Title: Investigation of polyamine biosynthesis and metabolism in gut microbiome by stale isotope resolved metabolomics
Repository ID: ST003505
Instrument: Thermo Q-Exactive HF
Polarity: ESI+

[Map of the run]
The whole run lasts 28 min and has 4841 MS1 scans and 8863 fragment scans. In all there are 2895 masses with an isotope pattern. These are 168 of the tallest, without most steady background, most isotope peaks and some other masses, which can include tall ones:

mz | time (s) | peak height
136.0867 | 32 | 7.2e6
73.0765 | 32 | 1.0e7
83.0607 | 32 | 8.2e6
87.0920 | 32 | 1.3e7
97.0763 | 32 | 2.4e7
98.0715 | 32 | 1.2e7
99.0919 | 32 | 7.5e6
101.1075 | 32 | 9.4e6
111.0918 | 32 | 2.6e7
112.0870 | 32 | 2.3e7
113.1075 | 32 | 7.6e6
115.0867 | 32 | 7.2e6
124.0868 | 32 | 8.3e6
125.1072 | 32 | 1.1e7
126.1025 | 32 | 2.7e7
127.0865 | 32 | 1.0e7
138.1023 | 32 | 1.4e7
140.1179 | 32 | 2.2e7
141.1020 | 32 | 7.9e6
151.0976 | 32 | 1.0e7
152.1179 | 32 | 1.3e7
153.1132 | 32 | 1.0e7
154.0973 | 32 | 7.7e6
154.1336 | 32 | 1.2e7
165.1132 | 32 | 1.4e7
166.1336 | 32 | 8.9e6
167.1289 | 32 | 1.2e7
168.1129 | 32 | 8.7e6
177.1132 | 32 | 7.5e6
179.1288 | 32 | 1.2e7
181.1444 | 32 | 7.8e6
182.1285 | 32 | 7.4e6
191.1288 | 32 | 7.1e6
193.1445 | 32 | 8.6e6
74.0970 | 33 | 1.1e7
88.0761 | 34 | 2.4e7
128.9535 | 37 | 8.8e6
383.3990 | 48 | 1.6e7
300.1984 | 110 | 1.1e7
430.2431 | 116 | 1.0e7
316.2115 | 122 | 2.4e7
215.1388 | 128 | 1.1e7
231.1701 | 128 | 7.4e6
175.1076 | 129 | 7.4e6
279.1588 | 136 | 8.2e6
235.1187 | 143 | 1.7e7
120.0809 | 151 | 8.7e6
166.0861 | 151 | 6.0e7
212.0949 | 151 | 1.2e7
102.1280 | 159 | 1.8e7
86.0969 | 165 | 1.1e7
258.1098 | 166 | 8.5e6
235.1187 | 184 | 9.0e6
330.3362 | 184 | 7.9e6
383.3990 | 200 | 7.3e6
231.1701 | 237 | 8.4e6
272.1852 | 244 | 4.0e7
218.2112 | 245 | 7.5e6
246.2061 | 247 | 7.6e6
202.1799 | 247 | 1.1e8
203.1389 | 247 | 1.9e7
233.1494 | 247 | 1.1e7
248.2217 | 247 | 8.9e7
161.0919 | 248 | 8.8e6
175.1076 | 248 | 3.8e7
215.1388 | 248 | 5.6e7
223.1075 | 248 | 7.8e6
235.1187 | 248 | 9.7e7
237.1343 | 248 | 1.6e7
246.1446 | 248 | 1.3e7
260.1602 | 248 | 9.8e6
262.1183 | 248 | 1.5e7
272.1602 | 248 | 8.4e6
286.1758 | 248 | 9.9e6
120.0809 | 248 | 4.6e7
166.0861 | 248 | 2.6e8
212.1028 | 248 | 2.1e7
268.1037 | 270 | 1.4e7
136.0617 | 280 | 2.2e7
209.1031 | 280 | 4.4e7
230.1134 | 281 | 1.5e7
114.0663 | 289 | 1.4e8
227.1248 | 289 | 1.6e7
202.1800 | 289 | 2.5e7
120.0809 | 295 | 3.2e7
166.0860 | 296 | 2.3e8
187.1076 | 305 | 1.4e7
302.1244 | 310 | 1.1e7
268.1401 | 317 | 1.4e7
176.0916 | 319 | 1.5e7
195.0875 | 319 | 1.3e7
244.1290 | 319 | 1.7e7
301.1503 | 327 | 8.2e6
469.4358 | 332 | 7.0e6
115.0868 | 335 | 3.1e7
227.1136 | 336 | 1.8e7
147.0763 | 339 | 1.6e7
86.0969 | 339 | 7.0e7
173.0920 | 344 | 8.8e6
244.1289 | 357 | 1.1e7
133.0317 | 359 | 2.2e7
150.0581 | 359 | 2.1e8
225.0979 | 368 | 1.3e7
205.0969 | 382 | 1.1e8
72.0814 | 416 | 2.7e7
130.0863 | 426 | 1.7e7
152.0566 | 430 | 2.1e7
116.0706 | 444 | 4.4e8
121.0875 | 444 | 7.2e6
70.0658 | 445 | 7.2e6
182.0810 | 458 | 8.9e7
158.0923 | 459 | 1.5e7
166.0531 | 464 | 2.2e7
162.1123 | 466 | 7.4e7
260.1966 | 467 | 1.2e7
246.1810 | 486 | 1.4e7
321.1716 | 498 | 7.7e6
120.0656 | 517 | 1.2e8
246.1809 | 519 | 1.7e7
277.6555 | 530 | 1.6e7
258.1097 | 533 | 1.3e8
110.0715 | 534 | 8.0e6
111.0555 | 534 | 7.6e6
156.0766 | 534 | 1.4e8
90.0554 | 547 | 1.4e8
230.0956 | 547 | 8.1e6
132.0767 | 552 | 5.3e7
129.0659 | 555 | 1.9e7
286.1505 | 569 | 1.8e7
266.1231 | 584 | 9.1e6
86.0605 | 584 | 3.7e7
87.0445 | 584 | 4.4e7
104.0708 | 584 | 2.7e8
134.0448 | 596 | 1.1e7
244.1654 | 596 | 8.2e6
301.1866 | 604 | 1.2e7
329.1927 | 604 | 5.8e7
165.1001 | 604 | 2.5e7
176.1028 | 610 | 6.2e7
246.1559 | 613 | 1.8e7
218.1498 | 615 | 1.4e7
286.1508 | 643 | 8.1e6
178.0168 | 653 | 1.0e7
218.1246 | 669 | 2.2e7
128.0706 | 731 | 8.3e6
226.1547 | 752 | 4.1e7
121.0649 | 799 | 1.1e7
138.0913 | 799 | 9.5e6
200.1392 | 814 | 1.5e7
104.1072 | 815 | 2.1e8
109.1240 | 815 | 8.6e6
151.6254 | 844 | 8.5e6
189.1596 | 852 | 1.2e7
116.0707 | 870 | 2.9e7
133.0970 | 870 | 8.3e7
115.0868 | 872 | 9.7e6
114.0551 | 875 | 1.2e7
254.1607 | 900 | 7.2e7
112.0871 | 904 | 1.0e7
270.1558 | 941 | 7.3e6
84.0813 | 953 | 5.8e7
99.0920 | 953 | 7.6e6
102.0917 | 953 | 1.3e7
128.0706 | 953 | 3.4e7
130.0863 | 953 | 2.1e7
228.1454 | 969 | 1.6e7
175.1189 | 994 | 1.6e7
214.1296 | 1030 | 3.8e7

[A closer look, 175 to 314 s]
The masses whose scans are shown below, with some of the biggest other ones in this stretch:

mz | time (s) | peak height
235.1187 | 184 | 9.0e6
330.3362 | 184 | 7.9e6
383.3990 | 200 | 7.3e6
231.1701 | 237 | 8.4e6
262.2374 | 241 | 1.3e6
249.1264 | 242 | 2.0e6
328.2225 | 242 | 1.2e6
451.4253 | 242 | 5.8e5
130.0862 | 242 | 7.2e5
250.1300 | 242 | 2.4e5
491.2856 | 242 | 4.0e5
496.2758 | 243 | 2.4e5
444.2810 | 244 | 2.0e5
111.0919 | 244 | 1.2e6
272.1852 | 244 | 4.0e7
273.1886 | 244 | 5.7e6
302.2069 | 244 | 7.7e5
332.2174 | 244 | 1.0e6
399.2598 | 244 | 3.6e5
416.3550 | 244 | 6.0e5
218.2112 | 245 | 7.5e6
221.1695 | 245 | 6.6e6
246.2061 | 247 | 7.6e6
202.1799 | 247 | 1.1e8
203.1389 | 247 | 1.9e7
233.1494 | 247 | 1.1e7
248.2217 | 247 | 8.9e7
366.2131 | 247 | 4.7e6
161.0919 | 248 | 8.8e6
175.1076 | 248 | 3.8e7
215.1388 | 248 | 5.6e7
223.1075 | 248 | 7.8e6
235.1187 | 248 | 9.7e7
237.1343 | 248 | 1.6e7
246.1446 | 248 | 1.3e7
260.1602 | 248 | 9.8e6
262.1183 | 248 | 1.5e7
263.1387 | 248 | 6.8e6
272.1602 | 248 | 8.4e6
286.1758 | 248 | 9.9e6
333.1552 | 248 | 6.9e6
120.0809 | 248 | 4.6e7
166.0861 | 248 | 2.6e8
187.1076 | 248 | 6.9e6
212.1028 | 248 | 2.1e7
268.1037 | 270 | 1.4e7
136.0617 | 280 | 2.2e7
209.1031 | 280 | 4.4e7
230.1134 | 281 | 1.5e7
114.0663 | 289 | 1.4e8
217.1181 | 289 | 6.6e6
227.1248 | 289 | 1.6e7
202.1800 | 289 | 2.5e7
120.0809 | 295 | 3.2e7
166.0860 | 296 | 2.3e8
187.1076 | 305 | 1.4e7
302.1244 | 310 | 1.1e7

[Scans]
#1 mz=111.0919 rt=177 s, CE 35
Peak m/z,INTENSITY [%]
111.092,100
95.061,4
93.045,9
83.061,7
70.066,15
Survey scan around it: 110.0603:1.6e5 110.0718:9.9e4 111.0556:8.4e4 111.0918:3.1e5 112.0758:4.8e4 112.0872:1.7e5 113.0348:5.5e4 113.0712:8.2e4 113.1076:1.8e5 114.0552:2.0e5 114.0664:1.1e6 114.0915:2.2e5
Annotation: The ion is C6H11N2+.
Peak formulas, by exact mass:
m/z 111.092 C6H11N2+ precursor
m/z 95.061 C5H7N2+ (CH4 lost)
m/z 83.061 C4H7N2+ (C2H4 lost)
m/z 70.066 C4H8N+ (C2H3N lost)

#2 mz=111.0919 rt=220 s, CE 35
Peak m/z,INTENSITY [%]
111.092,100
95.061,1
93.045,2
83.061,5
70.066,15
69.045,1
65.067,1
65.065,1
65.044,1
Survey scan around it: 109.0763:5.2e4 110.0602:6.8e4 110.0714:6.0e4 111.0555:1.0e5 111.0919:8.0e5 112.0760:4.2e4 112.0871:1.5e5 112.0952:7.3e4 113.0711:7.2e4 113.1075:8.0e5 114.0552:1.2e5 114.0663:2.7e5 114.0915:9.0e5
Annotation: The ion is C6H11N2+.
Peak formulas, by exact mass:
m/z 111.092 C6H11N2+ precursor
m/z 95.061 C5H7N2+ (CH4 lost)
m/z 83.061 C4H7N2+ (C2H4 lost)
m/z 70.066 C4H8N+ (C2H3N lost)
m/z 69.045 C3H5N2+ (C3H6 lost)

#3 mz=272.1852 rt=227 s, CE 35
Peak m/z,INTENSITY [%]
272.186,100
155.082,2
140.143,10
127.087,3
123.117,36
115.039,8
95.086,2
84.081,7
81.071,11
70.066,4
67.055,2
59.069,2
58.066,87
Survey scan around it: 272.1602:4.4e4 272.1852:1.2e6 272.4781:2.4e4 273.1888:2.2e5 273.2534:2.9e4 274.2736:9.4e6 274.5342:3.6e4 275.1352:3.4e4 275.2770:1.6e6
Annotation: Likely formula C14H25NO4 ([M+H]+, ion C14H26NO4+). Class: Fatty Acyls.
Peak formulas, by exact mass:
m/z 272.186 C14H26NO4+ precursor
m/z 140.143 C9H18N+ (C5H8O4 lost)
m/z 123.117 C9H15+ (C5H11NO4 lost)
m/z 115.039 C5H7O3+ (C9H19NO lost)
m/z 84.081 C5H10N+ (C9H16O4 lost)
m/z 81.071 C6H9+ (C8H17NO4 lost)
m/z 70.066 C4H8N+
m/z 58.066 C3H8N+
Candidates for C14H25NO4 [M+H]+, with the chance of each:
COC(=O)CCC(=O)OC1CC(C)(C)NC(C)(C)C1 0.25
CC1(C)CC(OC(=O)CCCC(=O)O)CC(C)(C)N1 0.23
CC(CC(=O)OC1CC(C)(C)NC(C)(C)C1)C(=O)O 0.04
not listed 0.48

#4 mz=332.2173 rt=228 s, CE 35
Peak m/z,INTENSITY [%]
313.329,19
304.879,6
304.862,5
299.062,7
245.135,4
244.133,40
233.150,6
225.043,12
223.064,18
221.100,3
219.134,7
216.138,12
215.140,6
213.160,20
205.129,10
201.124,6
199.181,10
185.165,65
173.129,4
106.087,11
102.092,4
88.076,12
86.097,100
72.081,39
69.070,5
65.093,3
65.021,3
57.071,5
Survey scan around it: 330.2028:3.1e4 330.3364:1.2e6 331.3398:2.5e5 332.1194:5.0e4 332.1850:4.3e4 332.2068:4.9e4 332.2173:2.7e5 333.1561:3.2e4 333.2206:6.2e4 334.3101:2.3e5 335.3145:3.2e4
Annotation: Likely formula C15H29N3O5 ([M+H]+, ion C15H30N3O5+).
Peak formulas, by exact mass:
m/z 233.150 C10H21N2O4+ (C5H9NO lost)
m/z 219.134 C9H19N2O4+ (C6H11NO lost)
m/z 216.138 C14H18NO+
m/z 215.140 C10H19N2O3+ (C5H11NO2 lost)
m/z 213.160 C11H21N2O2+ (C4H9NO3 lost)
m/z 201.124 C9H17N2O3+ (C6H13NO2 lost)
m/z 199.181 C11H23N2O+ (C4H7NO4 lost)
m/z 185.165 C10H21N2O+ (C5H9NO4 lost)
m/z 106.087 C4H12NO2+
m/z 102.092 C5H12NO+
m/z 88.076 C4H10NO+
m/z 86.097 C5H12N+
m/z 72.081 C4H10N+
m/z 69.070 C5H9+
m/z 57.071 C4H9+

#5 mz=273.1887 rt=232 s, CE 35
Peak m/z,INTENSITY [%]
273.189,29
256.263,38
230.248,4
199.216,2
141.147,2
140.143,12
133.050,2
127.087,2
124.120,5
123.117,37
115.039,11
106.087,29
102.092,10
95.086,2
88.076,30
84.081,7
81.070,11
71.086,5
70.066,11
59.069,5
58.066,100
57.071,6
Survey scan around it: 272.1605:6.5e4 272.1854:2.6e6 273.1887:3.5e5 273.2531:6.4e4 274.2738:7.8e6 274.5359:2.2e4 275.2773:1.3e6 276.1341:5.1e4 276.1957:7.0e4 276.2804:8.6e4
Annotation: Likely formula C14H25NO4 ([M+H]+, ion C14H26NO4+). Class: Fatty Acyls. What was isolated is the M+1 isotope of that ion.

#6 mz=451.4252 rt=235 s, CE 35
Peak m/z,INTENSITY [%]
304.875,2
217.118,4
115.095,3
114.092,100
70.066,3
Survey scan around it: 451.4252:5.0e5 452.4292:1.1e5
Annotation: Best ion formula, uncertain: C28H55N2O2+. This ion alone may not settle the call.
Peak formulas, by exact mass:
m/z 114.092 C6H12NO+

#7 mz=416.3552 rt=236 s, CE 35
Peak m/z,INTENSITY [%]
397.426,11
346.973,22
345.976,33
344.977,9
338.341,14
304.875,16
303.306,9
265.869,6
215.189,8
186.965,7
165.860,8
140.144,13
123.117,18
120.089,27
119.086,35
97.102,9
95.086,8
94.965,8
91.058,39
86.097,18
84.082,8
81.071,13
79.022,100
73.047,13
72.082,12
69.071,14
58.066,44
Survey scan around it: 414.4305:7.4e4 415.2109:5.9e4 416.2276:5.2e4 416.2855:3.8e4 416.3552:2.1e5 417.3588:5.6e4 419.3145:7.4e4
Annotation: Low-mass fragments fit 140.144 C9H18N+, 123.117 C9H15+, 119.086 C9H11+, 97.102 C7H13+, 95.086 C7H11+, 86.097 C5H12N+, 84.082 C5H10N+, 81.071 C6H9+. Formula: undetermined. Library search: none.

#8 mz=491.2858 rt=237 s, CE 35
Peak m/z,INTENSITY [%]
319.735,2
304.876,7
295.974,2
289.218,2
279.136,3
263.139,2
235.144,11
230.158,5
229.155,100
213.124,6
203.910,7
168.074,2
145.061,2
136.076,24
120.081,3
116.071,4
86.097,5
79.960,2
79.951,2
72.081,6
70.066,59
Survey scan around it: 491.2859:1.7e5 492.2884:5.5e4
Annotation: Likely formula C25H38N4O6 ([M+H]+, ion C25H39N4O6+).
Peak formulas, by exact mass:
m/z 235.144 C13H19N2O2+
m/z 229.155 C11H21N2O3+
m/z 213.124 C10H17N2O3+
m/z 136.076 C8H10NO+
m/z 86.097 C5H12N+
m/z 72.081 C4H10N+
m/z 70.066 C4H8N+
Candidates for C25H38N4O6 [M+H]+, with the chance of each:
tyrosyl-l-valyl-l-prolyl-l-leucine, CC(C)CC(NC(=O)C1CCCN1C(=O)C(NC(=O)C(N)Cc1ccc(O)cc1)C(C)C)C(=O)O 0.18
CCC(C)C(NC(=O)C1CCCN1C(=O)C(NC(=O)C(N)Cc1ccc(O)cc1)C(C)C)C(=O)O (in silico) 0.03
not listed 0.79

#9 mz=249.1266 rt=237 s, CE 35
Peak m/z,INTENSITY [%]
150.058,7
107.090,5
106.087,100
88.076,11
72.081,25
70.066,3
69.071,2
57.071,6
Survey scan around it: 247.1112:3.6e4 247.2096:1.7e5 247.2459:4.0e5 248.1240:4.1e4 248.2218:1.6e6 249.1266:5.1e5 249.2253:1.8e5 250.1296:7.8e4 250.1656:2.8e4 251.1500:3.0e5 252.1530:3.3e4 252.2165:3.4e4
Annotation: Best ion formula, uncertain: C10H21N2O3S+. The call may need more than this one scan.
Peak formulas, by exact mass:
m/z 150.058 C5H12NO2S+ (C5H9NO lost)
m/z 106.087 C4H12NO2+ (C6H9NOS lost)
m/z 88.076 C4H10NO+ (C6H11NO2S lost)
m/z 72.081 C4H10N+ (C6H11NO3S lost)
m/z 57.071 C4H9+ (C6H12N2O3S lost)

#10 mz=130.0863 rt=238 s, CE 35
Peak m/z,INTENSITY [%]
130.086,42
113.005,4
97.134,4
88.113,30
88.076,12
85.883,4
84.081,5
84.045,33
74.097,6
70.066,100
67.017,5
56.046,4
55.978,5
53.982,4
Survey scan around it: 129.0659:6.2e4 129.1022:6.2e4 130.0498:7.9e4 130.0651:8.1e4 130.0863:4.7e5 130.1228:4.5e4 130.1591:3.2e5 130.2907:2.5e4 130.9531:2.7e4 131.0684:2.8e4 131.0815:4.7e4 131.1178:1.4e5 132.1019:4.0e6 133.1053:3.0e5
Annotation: Likely formula C6H11NO2 ([M+H]+, ion C6H12NO2+). The spectrum may be mixed.
Peak formulas, by exact mass:
m/z 130.086 C6H12NO2+ precursor
m/z 88.076 C4H10NO+ (C2H2O lost)
m/z 84.081 C5H10N+ (CH2O2 lost)
m/z 84.045 C4H6NO+ (C2H6O lost)
m/z 74.097 C4H12N+ (C2O2 lost)
m/z 70.066 C4H8N+ (C2H4O2 lost)

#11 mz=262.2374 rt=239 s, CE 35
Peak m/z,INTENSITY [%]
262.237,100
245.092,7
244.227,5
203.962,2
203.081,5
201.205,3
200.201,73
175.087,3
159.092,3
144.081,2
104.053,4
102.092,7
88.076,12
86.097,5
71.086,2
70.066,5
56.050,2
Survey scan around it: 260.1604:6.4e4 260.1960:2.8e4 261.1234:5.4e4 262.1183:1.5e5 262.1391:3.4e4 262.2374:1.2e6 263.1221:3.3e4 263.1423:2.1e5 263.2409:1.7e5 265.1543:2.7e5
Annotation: Likely 2-[2-(2-hydroxyethoxy)ethyl-octylamino]ethanol, CCCCCCCCN(CCO)CCOCCO (C14H31NO3, [M+H]+).
Peak formulas, by exact mass:
m/z 262.237 C14H32NO3+ precursor
m/z 244.227 C14H30NO2+ (H2O lost)
m/z 200.201 C12H26NO+ from *CCN(CCO)CCCCCCCC
m/z 102.092 C5H12NO+ (C9H20O2 lost)
m/z 88.076 C4H10NO+ (C10H22O2 lost)
m/z 86.097 C5H12N+ (C9H20O3 lost)
m/z 70.066 C4H8N+
Candidates for C14H31NO3 [M+H]+, with the chance of each:
2-[2-(2-hydroxyethoxy)ethyl-octylamino]ethanol, CCCCCCCCN(CCO)CCOCCO 0.74
not listed 0.26

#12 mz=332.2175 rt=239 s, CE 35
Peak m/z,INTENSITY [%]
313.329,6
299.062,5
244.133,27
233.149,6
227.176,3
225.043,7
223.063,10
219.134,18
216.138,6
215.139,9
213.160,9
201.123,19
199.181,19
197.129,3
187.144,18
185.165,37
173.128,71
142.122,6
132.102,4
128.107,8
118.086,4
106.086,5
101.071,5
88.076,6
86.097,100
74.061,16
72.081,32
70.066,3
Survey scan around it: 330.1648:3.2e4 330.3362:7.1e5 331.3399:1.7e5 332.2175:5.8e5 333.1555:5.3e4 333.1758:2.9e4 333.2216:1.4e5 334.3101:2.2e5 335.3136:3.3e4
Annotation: [M+H]+ of C15H29N3O5; a weak lead is Thr-Val-Ile, CCC(C)C(NC(=O)C(NC(=O)C(N)C(C)O)C(C)C)C(=O)O or something close to it.
Peak formulas, by exact mass:
m/z 233.149 C10H21N2O4+ (C5H9NO lost)
m/z 219.134 C9H19N2O4+ (C6H11NO lost)
m/z 216.138 C14H18NO+
m/z 215.139 C10H19N2O3+ (C5H11NO2 lost)
m/z 213.160 C11H21N2O2+ (C4H9NO3 lost)
m/z 201.123 C9H17N2O3+ (C6H13NO2 lost)
m/z 199.181 C11H23N2O+ (C4H7NO4 lost)
m/z 187.144 C9H19N2O2+ (C6H11NO3 lost)
m/z 185.165 C10H21N2O+ (C5H9NO4 lost)
m/z 173.128 C8H17N2O2+ (C7H13NO3 lost)
m/z 142.122 C8H16NO+ (C7H14N2O4 lost)
m/z 128.107 C7H14NO+
m/z 106.086 C4H12NO2+
m/z 101.071 C4H9N2O+
m/z 88.076 C4H10NO+
m/z 86.097 C5H12N+
m/z 74.061 C3H8NO+
m/z 72.081 C4H10N+

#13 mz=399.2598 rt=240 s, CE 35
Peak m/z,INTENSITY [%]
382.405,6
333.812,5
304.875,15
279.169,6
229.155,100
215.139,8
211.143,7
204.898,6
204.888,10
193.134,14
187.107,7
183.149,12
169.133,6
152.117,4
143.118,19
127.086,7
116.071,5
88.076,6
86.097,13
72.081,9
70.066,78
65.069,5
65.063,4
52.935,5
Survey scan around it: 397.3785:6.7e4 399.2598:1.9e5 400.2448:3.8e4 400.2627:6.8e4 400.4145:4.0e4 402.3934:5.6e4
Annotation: [M+H]+ of C19H34N4O5; a weak lead is CCC(C)C(NC(=O)C1CCCN1C(=O)C(NC(=O)C(C)N)C(C)C)C(=O)O or something close to it.
Peak formulas, by exact mass:
m/z 229.155 C11H21N2O3+ (C8H14N2O2 lost)
m/z 215.139 C10H19N2O3+ (C9H16N2O2 lost)
m/z 193.134 C11H17N2O+
m/z 187.107 C8H15N2O3+
m/z 183.149 C10H19N2O+
m/z 169.133 C9H17N2O+
m/z 143.118 C7H15N2O+
m/z 127.086 C6H11N2O+
m/z 116.071 C5H10NO2+
m/z 88.076 C4H10NO+
m/z 86.097 C5H12N+
m/z 72.081 C4H10N+
m/z 70.066 C4H8N+
Candidates for C19H34N4O5 [M+H]+, with the chance of each:
CCC(C)C(NC(=O)C1CCCN1C(=O)C(NC(=O)C(C)N)C(C)C)C(=O)O 0.36
CC(C)CC(NC(=O)C1CCCN1C(=O)C(NC(=O)C(C)N)C(C)C)C(=O)O (in silico) 0.03
not listed 0.61

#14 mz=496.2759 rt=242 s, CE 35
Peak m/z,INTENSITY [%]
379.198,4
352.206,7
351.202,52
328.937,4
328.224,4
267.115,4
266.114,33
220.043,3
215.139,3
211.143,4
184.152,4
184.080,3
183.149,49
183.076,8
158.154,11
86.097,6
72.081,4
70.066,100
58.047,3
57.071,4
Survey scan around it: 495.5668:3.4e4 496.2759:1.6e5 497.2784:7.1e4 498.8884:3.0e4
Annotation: Likely formula C23H37N5O7 ([M+H]+, ion C23H38N5O7+).
Peak formulas, by exact mass:
m/z 351.202 C17H27N4O4+ (C6H11NO3 lost)
m/z 266.114 C12H16N3O4+
m/z 183.149 C10H19N2O+
m/z 183.076 C8H11N2O3+
m/z 158.154 C9H20NO+
m/z 86.097 C5H12N+
m/z 70.066 C4H8N+
m/z 57.071 C4H9+
Candidates for C23H37N5O7 [M+H]+, with the chance of each:
CCC(C)C(NC(=O)C1CCCN1C(=O)CNC(=O)C1CCC(=O)N1)C(=O)NC(C(=O)O)C(C)C (in silico) 0.08
CC(C)CC(NC(=O)C1CCCN1C(=O)CNC(=O)C1CCC(=O)N1)C(=O)NC(C(=O)O)C(C)C (in silico) 0.06
not listed 0.86

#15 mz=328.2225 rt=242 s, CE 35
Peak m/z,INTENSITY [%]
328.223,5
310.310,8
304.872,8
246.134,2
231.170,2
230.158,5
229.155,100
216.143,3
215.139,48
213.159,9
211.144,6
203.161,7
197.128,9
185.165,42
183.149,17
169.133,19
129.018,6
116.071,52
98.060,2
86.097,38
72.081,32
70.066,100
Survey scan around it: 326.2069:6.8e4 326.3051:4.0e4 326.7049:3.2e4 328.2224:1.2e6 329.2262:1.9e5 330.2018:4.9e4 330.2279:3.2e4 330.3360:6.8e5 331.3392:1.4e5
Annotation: Likely formula C16H29N3O4 ([M+H]+, ion C16H30N3O4+).
Peak formulas, by exact mass:
m/z 328.223 C16H30N3O4+ precursor
m/z 229.155 C11H21N2O3+ (C5H9NO lost)
m/z 215.139 C10H19N2O3+ (C6H11NO lost)
m/z 213.159 C11H21N2O2+ (C5H9NO2 lost)
m/z 211.144 C11H19N2O2+ (C5H11NO2 lost)
m/z 197.128 C10H17N2O2+ (C6H13NO2 lost)
m/z 185.165 C10H21N2O+ (C6H9NO3 lost)
m/z 183.149 C10H19N2O+ (C6H11NO3 lost)
m/z 169.133 C9H17N2O+ (C7H13NO3 lost)
m/z 129.018 C5H5O4+ (C11H25N3 lost)
m/z 116.071 C5H10NO2+
m/z 86.097 C5H12N+
m/z 72.081 C4H10N+
m/z 70.066 C4H8N+
Candidates for C16H29N3O4 [M+H]+, with the chance of each:
Ile-Val-Pro, CCC(C)C(N)C(=O)NC(C(=O)N1CCCC1C(=O)O)C(C)C 0.14
Leu-Val-Pro, CC(C)CC(N)C(=O)NC(C(=O)N1CCCC1C(=O)O)C(C)C 0.06
Val-Ile-Pro, CCC(C)C(NC(=O)C(N)C(C)C)C(=O)N1CCCC1C(=O)O 0.06
not listed 0.74

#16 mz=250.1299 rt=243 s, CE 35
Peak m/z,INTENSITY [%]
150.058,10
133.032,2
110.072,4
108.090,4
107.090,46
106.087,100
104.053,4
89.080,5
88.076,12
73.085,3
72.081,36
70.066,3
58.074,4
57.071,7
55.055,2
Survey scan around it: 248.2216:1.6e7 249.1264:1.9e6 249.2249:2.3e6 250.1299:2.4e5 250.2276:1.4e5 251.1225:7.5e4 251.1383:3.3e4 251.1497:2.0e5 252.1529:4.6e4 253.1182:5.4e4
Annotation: Low-mass fragments fit 106.087 C4H12NO2+, 88.076 C4H10NO+, 72.081 C4H10N+. Formula: undetermined. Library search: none.

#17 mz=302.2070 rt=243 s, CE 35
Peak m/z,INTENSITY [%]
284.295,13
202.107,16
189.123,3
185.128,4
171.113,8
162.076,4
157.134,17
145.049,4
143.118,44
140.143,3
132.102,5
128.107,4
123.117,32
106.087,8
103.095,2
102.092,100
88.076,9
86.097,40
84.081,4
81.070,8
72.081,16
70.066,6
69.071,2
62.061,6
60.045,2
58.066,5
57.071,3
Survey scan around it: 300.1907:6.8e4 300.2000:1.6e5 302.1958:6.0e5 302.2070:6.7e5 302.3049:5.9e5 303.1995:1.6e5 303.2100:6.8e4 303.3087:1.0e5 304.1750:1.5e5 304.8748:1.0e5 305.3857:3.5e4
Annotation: Likely formula C14H27N3O4 ([M+H]+, ion C14H28N3O4+). A better scan would help confirm this. The spectrum may be mixed.
Peak formulas, by exact mass:
m/z 202.107 C9H16NO4+ (C5H12N2 lost)
m/z 185.128 C9H17N2O2+ (C5H11NO2 lost)
m/z 171.113 C8H15N2O2+ (C6H13NO2 lost)
m/z 162.076 C6H12NO4+ (C8H16N2 lost)
m/z 157.134 C8H17N2O+ (C6H11NO3 lost)
m/z 143.118 C7H15N2O+ (C7H13NO3 lost)
m/z 132.102 C6H14NO2+ (C8H14N2O2 lost)
m/z 123.117 C9H15+ (C5H13N3O4 lost)
m/z 106.087 C4H12NO2+ (C10H16N2O2 lost)
m/z 102.092 C5H12NO+
m/z 88.076 C4H10NO+
m/z 86.097 C5H12N+
m/z 84.081 C5H10N+
m/z 81.070 C6H9+
m/z 72.081 C4H10N+
m/z 70.066 C4H8N+
m/z 62.061 C2H8NO+
m/z 58.066 C3H8N+

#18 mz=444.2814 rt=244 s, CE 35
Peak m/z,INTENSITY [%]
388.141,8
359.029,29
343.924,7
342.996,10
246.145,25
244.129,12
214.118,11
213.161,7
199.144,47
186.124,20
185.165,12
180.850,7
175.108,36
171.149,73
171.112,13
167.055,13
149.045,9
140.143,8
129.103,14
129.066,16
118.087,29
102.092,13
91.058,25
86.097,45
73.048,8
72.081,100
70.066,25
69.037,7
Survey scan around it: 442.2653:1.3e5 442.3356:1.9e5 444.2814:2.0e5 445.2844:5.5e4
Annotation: Likely formula C20H37N5O6 ([M+H]+, ion C20H38N5O6+). Class: Polypeptides.
Peak formulas, by exact mass:
m/z 246.145 C10H20N3O4+ (C10H18N2O2 lost)
m/z 244.129 C10H18N3O4+
m/z 214.118 C9H16N3O3+
m/z 213.161 C11H21N2O2+
m/z 199.144 C10H19N2O2+
m/z 186.124 C8H16N3O2+
m/z 185.165 C10H21N2O+
m/z 175.108 C7H15N2O3+
m/z 171.149 C9H19N2O+
m/z 171.112 C8H15N2O2+
m/z 167.055 C5H11O6+
m/z 149.045 C5H9O5+
m/z 140.143 C9H18N+
m/z 129.103 C6H13N2O+
m/z 129.066 C5H9N2O2+
m/z 118.087 C5H12NO2+
m/z 102.092 C5H12NO+
m/z 86.097 C5H12N+
m/z 72.081 C4H10N+
m/z 70.066 C4H8N+
Candidates for C20H37N5O6 [M+H]+, with the chance of each:
CC(NC(=O)C(NC(=O)C(N)C(C)C)C(C)C)C(=O)NCC(=O)NC(C(=O)O)C(C)C (in silico) 0.21
not listed 0.79

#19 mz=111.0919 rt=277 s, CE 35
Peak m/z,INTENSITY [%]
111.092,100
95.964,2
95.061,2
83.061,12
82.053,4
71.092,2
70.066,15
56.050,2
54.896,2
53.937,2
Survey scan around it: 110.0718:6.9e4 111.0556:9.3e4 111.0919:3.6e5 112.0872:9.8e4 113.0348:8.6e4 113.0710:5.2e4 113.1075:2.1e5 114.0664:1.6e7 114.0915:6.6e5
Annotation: The ion is C6H11N2+.
Peak formulas, by exact mass:
m/z 111.092 C6H11N2+ precursor
m/z 95.061 C5H7N2+ (CH4 lost)
m/z 83.061 C4H7N2+ (C2H4 lost)
m/z 70.066 C4H8N+ (C2H3N lost)
m/z 56.050 C3H6N+ (C3H5N lost)

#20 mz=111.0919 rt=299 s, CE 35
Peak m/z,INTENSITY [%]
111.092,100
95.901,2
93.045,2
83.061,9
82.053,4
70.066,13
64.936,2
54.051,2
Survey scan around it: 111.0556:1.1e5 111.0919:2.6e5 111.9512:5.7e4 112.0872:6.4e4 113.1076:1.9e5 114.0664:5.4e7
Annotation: The ion is C6H11N2+.
Peak formulas, by exact mass:
m/z 111.092 C6H11N2+ precursor
m/z 83.061 C4H7N2+ (C2H4 lost)
m/z 70.066 C4H8N+ (C2H3N lost)

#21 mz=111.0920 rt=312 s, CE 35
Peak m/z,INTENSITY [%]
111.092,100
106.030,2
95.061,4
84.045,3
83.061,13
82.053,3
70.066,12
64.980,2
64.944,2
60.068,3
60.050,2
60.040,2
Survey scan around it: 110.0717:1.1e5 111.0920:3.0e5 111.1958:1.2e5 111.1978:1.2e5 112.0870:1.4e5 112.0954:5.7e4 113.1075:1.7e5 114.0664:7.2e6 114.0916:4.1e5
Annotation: [M]+ of C6H11N2; best candidate, uncertain: 1-Ethyl-3-methylimidazolium, CCn1cc[n+](C)c1.
Peak formulas, by exact mass:
m/z 111.092 C6H11N2+ precursor
m/z 95.061 C5H7N2+ (CH4 lost)
m/z 83.061 C4H7N2+ (C2H4 lost)
m/z 70.066 C4H8N+ (C2H3N lost)
Candidates for C6H11N2 [M]+, with the chance of each:
1-Ethyl-3-methylimidazolium, CCn1cc[n+](C)c1 0.53
not listed 0.47

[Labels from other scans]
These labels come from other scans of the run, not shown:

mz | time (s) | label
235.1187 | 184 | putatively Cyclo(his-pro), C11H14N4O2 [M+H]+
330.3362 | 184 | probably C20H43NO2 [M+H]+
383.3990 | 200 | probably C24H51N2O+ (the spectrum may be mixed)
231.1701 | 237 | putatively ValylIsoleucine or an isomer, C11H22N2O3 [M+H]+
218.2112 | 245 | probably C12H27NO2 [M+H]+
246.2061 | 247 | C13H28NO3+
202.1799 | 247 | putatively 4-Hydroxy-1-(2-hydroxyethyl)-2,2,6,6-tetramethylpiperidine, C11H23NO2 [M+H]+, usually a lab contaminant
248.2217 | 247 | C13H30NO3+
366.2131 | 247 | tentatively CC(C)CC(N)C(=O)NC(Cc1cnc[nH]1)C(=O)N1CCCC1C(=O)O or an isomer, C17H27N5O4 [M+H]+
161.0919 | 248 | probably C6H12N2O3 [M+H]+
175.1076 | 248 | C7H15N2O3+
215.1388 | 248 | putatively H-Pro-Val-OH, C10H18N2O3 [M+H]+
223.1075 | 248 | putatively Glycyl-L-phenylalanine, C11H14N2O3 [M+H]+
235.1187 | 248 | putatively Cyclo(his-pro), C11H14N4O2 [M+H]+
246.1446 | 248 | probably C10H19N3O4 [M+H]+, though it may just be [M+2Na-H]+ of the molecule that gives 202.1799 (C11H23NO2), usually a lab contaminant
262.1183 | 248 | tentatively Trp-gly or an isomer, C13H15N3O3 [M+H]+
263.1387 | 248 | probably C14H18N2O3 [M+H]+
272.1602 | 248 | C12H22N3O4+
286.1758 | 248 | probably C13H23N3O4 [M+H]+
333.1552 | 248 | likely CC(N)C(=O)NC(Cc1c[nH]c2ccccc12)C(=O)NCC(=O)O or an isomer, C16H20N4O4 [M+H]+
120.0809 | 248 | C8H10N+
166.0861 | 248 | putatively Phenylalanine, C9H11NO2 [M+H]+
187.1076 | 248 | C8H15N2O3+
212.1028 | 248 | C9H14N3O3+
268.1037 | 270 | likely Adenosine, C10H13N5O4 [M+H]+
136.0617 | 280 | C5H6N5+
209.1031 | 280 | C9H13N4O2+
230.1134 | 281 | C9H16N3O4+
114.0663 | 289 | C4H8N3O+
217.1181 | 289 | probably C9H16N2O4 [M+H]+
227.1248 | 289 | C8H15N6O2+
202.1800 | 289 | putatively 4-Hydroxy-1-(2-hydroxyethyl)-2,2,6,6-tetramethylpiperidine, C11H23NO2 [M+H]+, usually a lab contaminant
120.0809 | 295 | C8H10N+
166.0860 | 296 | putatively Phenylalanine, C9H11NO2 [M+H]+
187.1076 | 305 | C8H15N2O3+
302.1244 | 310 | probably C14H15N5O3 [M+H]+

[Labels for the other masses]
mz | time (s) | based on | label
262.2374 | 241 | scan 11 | likely 2-[2-(2-hydroxyethoxy)ethyl-octylamino]ethanol, C14H31NO3 [M+H]+, usually a lab contaminant
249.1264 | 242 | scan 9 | tentatively C10H21N2O3S+
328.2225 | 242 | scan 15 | probably C16H29N3O4 [M+H]+
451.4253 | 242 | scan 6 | tentatively C28H55N2O2+
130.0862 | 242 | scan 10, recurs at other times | probably C6H11NO2 [M+H]+ (the spectrum may be mixed) (perhaps background, or a peak's tail)
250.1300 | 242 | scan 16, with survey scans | probably an isotope peak of 249.1264
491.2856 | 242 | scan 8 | probably C25H38N4O6 [M+H]+
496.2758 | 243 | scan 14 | probably C23H37N5O7 [M+H]+
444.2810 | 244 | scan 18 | probably C20H37N5O6 [M+H]+
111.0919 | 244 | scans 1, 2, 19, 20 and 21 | tentatively 1-Ethyl-3-methylimidazolium, C6H11N2 [M]+
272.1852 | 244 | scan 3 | probably C14H25NO4 [M+H]+
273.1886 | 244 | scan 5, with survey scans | probably an isotope peak of 272.1852
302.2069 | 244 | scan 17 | probably C14H27N3O4 [M+H]+ (the spectrum may be mixed)
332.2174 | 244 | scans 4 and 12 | tentatively Thr-Val-Ile or an isomer, C15H29N3O5 [M+H]+
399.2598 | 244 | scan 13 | tentatively CCC(C)C(NC(=O)C1CCCN1C(=O)C(NC(=O)C(C)N)C(C)C)C(=O)O or an isomer, C19H34N4O5 [M+H]+
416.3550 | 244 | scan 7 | unknown
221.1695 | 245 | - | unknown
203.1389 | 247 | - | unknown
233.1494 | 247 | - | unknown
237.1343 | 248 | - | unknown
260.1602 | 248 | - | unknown